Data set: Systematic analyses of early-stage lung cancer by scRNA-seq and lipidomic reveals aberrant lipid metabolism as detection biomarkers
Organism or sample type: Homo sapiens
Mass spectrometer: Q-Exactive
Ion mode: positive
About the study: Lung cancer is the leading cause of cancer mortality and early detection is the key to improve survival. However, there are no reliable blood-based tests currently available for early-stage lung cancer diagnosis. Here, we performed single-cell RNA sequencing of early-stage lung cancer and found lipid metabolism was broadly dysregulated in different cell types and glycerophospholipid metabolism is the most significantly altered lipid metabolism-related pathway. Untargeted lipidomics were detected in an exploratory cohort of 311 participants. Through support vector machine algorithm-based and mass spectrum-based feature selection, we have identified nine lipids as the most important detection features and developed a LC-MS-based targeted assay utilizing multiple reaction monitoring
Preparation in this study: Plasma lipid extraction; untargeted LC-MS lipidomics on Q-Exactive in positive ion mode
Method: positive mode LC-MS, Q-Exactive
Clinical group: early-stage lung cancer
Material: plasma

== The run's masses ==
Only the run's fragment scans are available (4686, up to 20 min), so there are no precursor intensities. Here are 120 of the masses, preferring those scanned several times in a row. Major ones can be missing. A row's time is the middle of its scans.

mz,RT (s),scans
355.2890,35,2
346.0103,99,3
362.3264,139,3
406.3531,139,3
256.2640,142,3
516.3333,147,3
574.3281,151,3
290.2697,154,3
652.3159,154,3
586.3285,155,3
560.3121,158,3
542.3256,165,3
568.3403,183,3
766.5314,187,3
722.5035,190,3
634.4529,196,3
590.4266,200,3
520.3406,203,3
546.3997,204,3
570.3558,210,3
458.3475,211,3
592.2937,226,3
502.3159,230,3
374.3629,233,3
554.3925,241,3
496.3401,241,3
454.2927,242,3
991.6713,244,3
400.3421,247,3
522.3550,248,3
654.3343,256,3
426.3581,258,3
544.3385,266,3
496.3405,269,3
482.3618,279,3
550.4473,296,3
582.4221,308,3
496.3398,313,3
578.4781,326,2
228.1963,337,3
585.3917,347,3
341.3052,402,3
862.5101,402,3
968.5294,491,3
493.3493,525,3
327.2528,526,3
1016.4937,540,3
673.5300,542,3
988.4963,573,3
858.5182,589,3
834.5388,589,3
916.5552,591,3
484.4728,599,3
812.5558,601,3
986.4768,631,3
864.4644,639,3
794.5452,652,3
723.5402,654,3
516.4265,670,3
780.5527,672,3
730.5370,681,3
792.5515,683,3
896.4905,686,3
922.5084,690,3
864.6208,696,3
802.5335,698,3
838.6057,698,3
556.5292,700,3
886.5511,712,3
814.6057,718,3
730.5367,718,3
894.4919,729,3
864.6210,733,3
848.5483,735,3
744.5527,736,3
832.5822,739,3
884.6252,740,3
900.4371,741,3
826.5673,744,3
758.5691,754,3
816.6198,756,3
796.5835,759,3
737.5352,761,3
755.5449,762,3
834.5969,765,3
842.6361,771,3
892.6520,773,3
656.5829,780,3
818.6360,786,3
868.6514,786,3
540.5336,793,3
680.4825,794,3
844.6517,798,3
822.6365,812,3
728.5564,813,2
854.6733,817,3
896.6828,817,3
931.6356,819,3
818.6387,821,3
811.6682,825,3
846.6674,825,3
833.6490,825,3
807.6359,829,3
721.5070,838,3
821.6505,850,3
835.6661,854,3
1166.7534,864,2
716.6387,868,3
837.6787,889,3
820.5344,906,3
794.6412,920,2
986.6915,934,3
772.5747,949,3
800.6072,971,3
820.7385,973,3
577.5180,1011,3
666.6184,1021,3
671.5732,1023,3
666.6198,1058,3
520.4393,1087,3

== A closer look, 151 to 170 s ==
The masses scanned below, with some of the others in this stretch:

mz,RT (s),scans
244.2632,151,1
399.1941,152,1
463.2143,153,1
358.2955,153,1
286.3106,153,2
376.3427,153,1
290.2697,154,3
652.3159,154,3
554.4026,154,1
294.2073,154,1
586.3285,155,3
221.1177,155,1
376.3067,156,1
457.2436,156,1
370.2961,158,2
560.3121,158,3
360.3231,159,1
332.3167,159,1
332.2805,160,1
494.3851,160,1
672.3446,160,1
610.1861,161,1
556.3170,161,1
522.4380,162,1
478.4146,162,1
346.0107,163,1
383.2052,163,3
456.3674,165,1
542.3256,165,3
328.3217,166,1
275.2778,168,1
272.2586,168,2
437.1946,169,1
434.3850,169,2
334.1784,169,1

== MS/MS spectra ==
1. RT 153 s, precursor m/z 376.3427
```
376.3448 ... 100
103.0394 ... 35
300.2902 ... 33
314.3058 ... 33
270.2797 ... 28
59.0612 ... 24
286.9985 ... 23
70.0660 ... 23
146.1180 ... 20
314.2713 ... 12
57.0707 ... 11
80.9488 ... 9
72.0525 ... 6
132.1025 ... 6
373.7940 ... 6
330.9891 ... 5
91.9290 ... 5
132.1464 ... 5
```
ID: Likely formula C21H45NO4 ([M+H]+, ion C21H46NO4+). This scan alone may not settle the call.
Annotated peaks: 57.0707 = C4H9+; 70.0660 = C4H8N+; 103.0394 = C4H7O3+; 132.1025 = C6H14NO2+; 146.1180 = C7H16NO2+; 270.2797 = C17H36NO+ loss of C4H10O3; 300.2902 = C18H38NO2+ loss of C3H8O2; 314.2713 = C18H36NO3+; 314.3058 = C19H40NO2+ loss of C2H6O2; 376.3448 = C21H46NO4+ precursor
Possible structures for C21H45NO4 [M+H]+ (probability): CCCCCCCCCCCCCN(CCOCCO)CCOCCO (in silico), p=16%; other, p=84%

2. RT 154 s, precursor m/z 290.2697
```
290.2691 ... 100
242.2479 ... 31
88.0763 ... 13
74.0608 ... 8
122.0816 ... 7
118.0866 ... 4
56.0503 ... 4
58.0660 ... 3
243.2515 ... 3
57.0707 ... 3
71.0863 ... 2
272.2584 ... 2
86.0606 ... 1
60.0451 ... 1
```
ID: Likely formula C16H35NO3 ([M+H]+, ion C16H36NO3+).
Annotated peaks: 56.0503 = C3H6N+; 57.0707 = C4H9+; 58.0660 = C3H8N+; 60.0451 = C2H6NO+; 71.0863 = C5H11+; 74.0608 = C3H8NO+; 86.0606 = C4H8NO+; 88.0763 = C4H10NO+; 118.0866 = C5H12NO2+ loss of C11H24O; 122.0816 = C4H12NO3+ loss of C12H24; 242.2479 = C15H32NO+ loss of CH4O2; 272.2584 = C16H34NO2+ loss of H2O; 290.2691 = C16H36NO3+ precursor
Possible structures for C16H35NO3 [M+H]+ (probability): N,N-bis(2-hydroxyethyl)dodecan-1-amine oxide, CCCCCCCCCCCC[N+]([O-])(CCO)CCO, p=49%; other, p=51%

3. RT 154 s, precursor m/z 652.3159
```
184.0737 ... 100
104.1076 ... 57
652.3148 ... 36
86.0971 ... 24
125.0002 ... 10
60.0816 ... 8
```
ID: By mass alone: 104.1076 C5H14NO+, 86.0971 C5H12N+, 60.0816 C3H10N+.

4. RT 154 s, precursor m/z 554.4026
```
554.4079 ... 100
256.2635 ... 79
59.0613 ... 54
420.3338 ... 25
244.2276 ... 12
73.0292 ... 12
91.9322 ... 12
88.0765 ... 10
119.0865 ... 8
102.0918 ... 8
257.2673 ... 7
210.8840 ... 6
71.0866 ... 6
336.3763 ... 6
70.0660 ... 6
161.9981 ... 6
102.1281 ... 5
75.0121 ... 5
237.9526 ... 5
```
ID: By mass alone: 119.0865 C9H11+, 102.1281 C6H16N+, 88.0765 C4H10NO+, 73.0292 C3H5O2+, 71.0866 C5H11+, 70.0660 C4H8N+, 59.0613 C2H7N2+.

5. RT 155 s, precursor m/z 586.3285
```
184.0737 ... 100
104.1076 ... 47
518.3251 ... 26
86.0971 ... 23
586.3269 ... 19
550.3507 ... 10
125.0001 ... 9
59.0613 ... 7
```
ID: By mass alone: 104.1076 C5H14NO+, 86.0971 C5H12N+, 59.0613 C2H7N2+.

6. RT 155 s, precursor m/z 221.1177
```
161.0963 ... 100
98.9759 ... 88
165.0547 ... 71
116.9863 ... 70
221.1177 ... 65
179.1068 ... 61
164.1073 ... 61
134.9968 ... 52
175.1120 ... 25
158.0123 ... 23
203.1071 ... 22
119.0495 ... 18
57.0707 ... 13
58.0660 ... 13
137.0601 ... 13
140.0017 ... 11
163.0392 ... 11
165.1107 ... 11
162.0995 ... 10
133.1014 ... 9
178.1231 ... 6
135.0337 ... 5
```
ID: Likely formula C13H16O3 ([M+H]+, ion C13H17O3+).

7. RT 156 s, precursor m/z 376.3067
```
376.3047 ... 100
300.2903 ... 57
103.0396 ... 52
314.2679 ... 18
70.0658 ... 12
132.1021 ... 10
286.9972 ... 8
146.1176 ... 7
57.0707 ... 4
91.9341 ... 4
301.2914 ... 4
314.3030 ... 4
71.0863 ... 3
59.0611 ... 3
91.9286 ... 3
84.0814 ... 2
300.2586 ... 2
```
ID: Likely formula C20H41NO5 ([M+H]+, ion C20H42NO5+).
Annotated peaks: 57.0707 = C4H9+; 70.0658 = C4H8N+; 71.0863 = C5H11+; 84.0814 = C5H10N+; 103.0396 = C4H7O3+; 132.1021 = C6H14NO2+; 146.1176 = C7H16NO2+; 300.2903 = C18H38NO2+ loss of C2H4O3; 314.2679 = C18H36NO3+ loss of C2H6O2; 376.3047 = C20H42NO5+ precursor

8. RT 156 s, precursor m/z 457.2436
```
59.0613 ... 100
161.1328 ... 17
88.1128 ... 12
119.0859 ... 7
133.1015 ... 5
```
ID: By mass alone: 119.0859 C9H11+, 88.1128 C5H14N+, 59.0613 C2H7N2+. Candidate ion formulas, none certain: C24H33N4O5+ 0.12.

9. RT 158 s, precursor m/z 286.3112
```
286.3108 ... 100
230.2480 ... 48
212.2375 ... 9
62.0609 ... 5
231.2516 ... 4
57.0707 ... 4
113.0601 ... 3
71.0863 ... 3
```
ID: Best ion formula, uncertain: C18H40NO+.
Annotated peaks: 57.0707 = C4H9+; 62.0609 = C2H8NO+; 71.0863 = C5H11+; 212.2375 = C14H30N+ loss of C4H10O; 230.2480 = C14H32NO+ loss of C4H8; 286.3108 = C18H40NO+ precursor

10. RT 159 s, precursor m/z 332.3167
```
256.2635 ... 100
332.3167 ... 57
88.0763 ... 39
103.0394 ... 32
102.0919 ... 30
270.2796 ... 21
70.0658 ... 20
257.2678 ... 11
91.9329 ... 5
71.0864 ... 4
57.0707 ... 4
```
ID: Ion formula C19H42NO3+; adduct and structure open.
Annotated peaks: 57.0707 = C4H9+; 71.0864 = C5H11+; 103.0394 = C4H7O3+; 256.2635 = C16H34NO+ loss of C3H8O2; 270.2796 = C17H36NO+ loss of C2H6O2; 332.3167 = C19H42NO3+ precursor

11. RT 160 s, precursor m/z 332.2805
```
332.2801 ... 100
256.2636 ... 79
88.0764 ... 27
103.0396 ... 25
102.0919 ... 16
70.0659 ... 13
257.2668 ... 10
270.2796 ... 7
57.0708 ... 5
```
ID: Best ion formula, uncertain: C18H38NO4+.
Annotated peaks: 57.0708 = C4H9+; 70.0659 = C4H8N+; 88.0764 = C4H10NO+; 102.0919 = C5H12NO+; 103.0396 = C4H7O3+; 256.2636 = C16H34NO+ loss of C2H4O3; 270.2796 = C17H36NO+ loss of CH2O3; 332.2801 = C18H38NO4+ precursor

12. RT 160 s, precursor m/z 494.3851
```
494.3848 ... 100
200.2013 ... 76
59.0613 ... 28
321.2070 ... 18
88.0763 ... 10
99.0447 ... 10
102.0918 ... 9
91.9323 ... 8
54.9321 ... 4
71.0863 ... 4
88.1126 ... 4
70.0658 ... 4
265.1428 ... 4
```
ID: Best ion formula, uncertain: C29H52NO5+. This scan alone may not settle the call.
Annotated peaks: 70.0658 = C4H8N+; 71.0863 = C5H11+; 88.0763 = C4H10NO+; 88.1126 = C5H14N+; 99.0447 = C5H7O2+; 102.0918 = C5H12NO+; 200.2013 = C12H26NO+; 265.1428 = C15H21O4+; 321.2070 = C19H29O4+ loss of C10H23NO; 494.3848 = C29H52NO5+ precursor

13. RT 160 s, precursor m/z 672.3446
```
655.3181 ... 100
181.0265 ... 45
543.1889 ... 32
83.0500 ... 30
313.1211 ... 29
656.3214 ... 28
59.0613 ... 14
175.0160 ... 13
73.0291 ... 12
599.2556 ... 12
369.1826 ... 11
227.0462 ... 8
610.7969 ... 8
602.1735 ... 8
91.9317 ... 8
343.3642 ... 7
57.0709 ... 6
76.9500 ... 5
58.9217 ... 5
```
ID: Likely formula C33H52O9P2 ([M+NH4]+, ion C33H56NO9P2+).
Annotated peaks: 57.0709 = C4H9+; 73.0291 = C3H5O2+; 83.0500 = C5H7O+; 175.0160 = C6H8O4P+; 181.0265 = C5H10O5P+; 227.0462 = C10H12O4P+; 369.1826 = C19H30O5P+; 543.1889 = C25H37O9P2+ loss of C8H19N; 599.2556 = C29H45O9P2+ loss of C4H11N; 655.3181 = C33H53O9P2+ loss of NH3
Possible structures for C33H52O9P2 [M+NH4]+ (probability): CC(C)(C)c1ccc(OP(=O)(O)OCC2(CO)COP(=O)(Oc3ccc(C(C)(C)C)cc3C(C)(C)C)OC2)c(C(C)(C)C)c1 (in silico), p=13%; other, p=87%

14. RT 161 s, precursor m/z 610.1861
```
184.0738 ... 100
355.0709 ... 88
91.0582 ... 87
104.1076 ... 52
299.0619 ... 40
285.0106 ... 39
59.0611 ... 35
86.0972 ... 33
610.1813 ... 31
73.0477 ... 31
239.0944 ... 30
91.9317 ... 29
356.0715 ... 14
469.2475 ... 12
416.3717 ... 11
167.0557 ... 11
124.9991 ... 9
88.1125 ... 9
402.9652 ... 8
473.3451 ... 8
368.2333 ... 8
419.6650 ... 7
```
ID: Reads as siloxane background ion. This scan alone may not settle the call.

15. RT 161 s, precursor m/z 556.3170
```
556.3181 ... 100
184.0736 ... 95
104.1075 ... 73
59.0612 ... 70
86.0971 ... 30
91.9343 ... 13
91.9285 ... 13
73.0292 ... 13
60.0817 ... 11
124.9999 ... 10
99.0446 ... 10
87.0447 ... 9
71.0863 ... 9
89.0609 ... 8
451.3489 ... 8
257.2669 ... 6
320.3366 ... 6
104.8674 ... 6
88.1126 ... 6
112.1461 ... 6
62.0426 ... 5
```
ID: By mass alone: 104.1075 C5H14NO+, 89.0609 C4H9O2+, 88.1126 C5H14N+, 87.0447 C4H7O2+, 86.0971 C5H12N+, 73.0292 C3H5O2+, 71.0863 C5H11+, 60.0817 C3H10N+, 59.0612 C2H7N2+.

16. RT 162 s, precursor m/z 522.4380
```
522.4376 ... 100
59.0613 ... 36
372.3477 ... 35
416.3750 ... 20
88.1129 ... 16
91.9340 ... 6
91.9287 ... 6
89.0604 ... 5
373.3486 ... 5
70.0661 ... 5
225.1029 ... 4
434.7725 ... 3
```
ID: By mass alone: 89.0604 C4H9O2+, 88.1129 C5H14N+, 70.0661 C4H8N+, 59.0613 C2H7N2+.

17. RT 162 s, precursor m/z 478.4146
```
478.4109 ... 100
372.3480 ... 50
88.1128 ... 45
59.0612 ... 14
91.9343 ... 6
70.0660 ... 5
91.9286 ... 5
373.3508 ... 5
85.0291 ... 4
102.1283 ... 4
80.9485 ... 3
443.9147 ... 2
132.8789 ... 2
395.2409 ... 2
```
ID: By mass alone: 102.1283 C6H16N+, 88.1128 C5H14N+, 85.0291 C4H5O2+, 70.0660 C4H8N+, 59.0612 C2H7N2+.

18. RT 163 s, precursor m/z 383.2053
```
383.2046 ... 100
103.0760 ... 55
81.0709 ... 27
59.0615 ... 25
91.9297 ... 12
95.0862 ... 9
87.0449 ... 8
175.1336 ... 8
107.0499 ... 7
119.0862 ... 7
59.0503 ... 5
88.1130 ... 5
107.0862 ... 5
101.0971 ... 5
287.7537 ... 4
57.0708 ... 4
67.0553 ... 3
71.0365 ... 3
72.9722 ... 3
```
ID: By mass alone: 119.0862 C9H11+, 107.0862 C8H11+, 95.0862 C7H11+, 88.1130 C5H14N+, 87.0449 C4H7O2+, 81.0709 C6H9+, 67.0553 C5H7+, 59.0615 C2H7N2+, 59.0503 C3H7O+, 57.0708 C4H9+.

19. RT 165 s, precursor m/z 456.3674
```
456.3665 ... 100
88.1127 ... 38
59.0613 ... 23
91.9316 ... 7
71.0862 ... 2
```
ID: By mass alone: 88.1127 C5H14N+, 59.0613 C2H7N2+.

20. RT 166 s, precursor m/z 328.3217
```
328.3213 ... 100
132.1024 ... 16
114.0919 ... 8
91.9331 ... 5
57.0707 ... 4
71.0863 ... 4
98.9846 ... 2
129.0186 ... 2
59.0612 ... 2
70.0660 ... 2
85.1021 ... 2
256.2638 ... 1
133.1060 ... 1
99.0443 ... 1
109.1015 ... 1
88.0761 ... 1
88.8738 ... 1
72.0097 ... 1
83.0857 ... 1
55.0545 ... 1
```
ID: Best ion formula, uncertain: C20H42NO2+.
Annotated peaks: 55.0545 = C4H7+; 57.0707 = C4H9+; 70.0660 = C4H8N+; 71.0863 = C5H11+; 83.0857 = C6H11+; 85.1021 = C6H13+; 88.0761 = C4H10NO+; 99.0443 = C5H7O2+; 109.1015 = C8H13+; 114.0919 = C6H12NO+; 132.1024 = C6H14NO2+ loss of C14H28; 256.2638 = C16H34NO+ loss of C4H8O; 328.3213 = C20H42NO2+ precursor

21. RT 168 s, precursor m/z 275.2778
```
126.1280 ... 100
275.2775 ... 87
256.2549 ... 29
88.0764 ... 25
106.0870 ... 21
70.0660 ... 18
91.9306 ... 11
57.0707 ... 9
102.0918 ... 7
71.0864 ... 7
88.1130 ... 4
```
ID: By mass alone: 71.0864 C5H11+, 70.0660 C4H8N+, 57.0707 C4H9+.

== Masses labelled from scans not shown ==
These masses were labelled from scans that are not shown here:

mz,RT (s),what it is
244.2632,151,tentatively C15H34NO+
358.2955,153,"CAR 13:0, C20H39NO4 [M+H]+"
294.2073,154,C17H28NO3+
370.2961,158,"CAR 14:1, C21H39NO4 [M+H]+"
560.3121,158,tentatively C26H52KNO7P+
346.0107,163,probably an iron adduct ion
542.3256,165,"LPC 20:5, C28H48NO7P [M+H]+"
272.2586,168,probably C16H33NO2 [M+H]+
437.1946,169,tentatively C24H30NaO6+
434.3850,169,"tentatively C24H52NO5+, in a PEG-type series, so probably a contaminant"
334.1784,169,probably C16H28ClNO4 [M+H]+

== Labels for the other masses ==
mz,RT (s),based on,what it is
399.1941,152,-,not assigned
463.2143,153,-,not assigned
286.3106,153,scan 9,tentatively C18H40NO+
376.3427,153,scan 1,probably C21H45NO4 [M+H]+
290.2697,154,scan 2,"probably C16H35NO3 [M+H]+, in a PEG-type series, so probably a contaminant"
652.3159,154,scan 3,not assigned
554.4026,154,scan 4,not assigned
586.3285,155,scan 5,not assigned
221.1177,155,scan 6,probably C13H16O3 [M+H]+
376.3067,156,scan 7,probably C20H41NO5 [M+H]+
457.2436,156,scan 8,not assigned
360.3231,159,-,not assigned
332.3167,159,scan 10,C19H42NO3+
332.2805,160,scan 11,tentatively C18H38NO4+
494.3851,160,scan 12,tentatively C29H52NO5+
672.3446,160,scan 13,probably C33H52O9P2 [M+NH4]+
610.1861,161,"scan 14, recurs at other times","probably a siloxane background ion (perhaps background, or a peak's tail)"
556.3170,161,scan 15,not assigned
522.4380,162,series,"probably a PEG-type polymer or detergent, in a series with steps of C2H4O"
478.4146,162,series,"probably a PEG-type polymer or detergent, in a series with steps of C2H4O"
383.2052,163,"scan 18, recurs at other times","not assigned (perhaps background, or a peak's tail)"
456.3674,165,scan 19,not assigned
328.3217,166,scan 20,tentatively C20H42NO2+
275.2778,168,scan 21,not assigned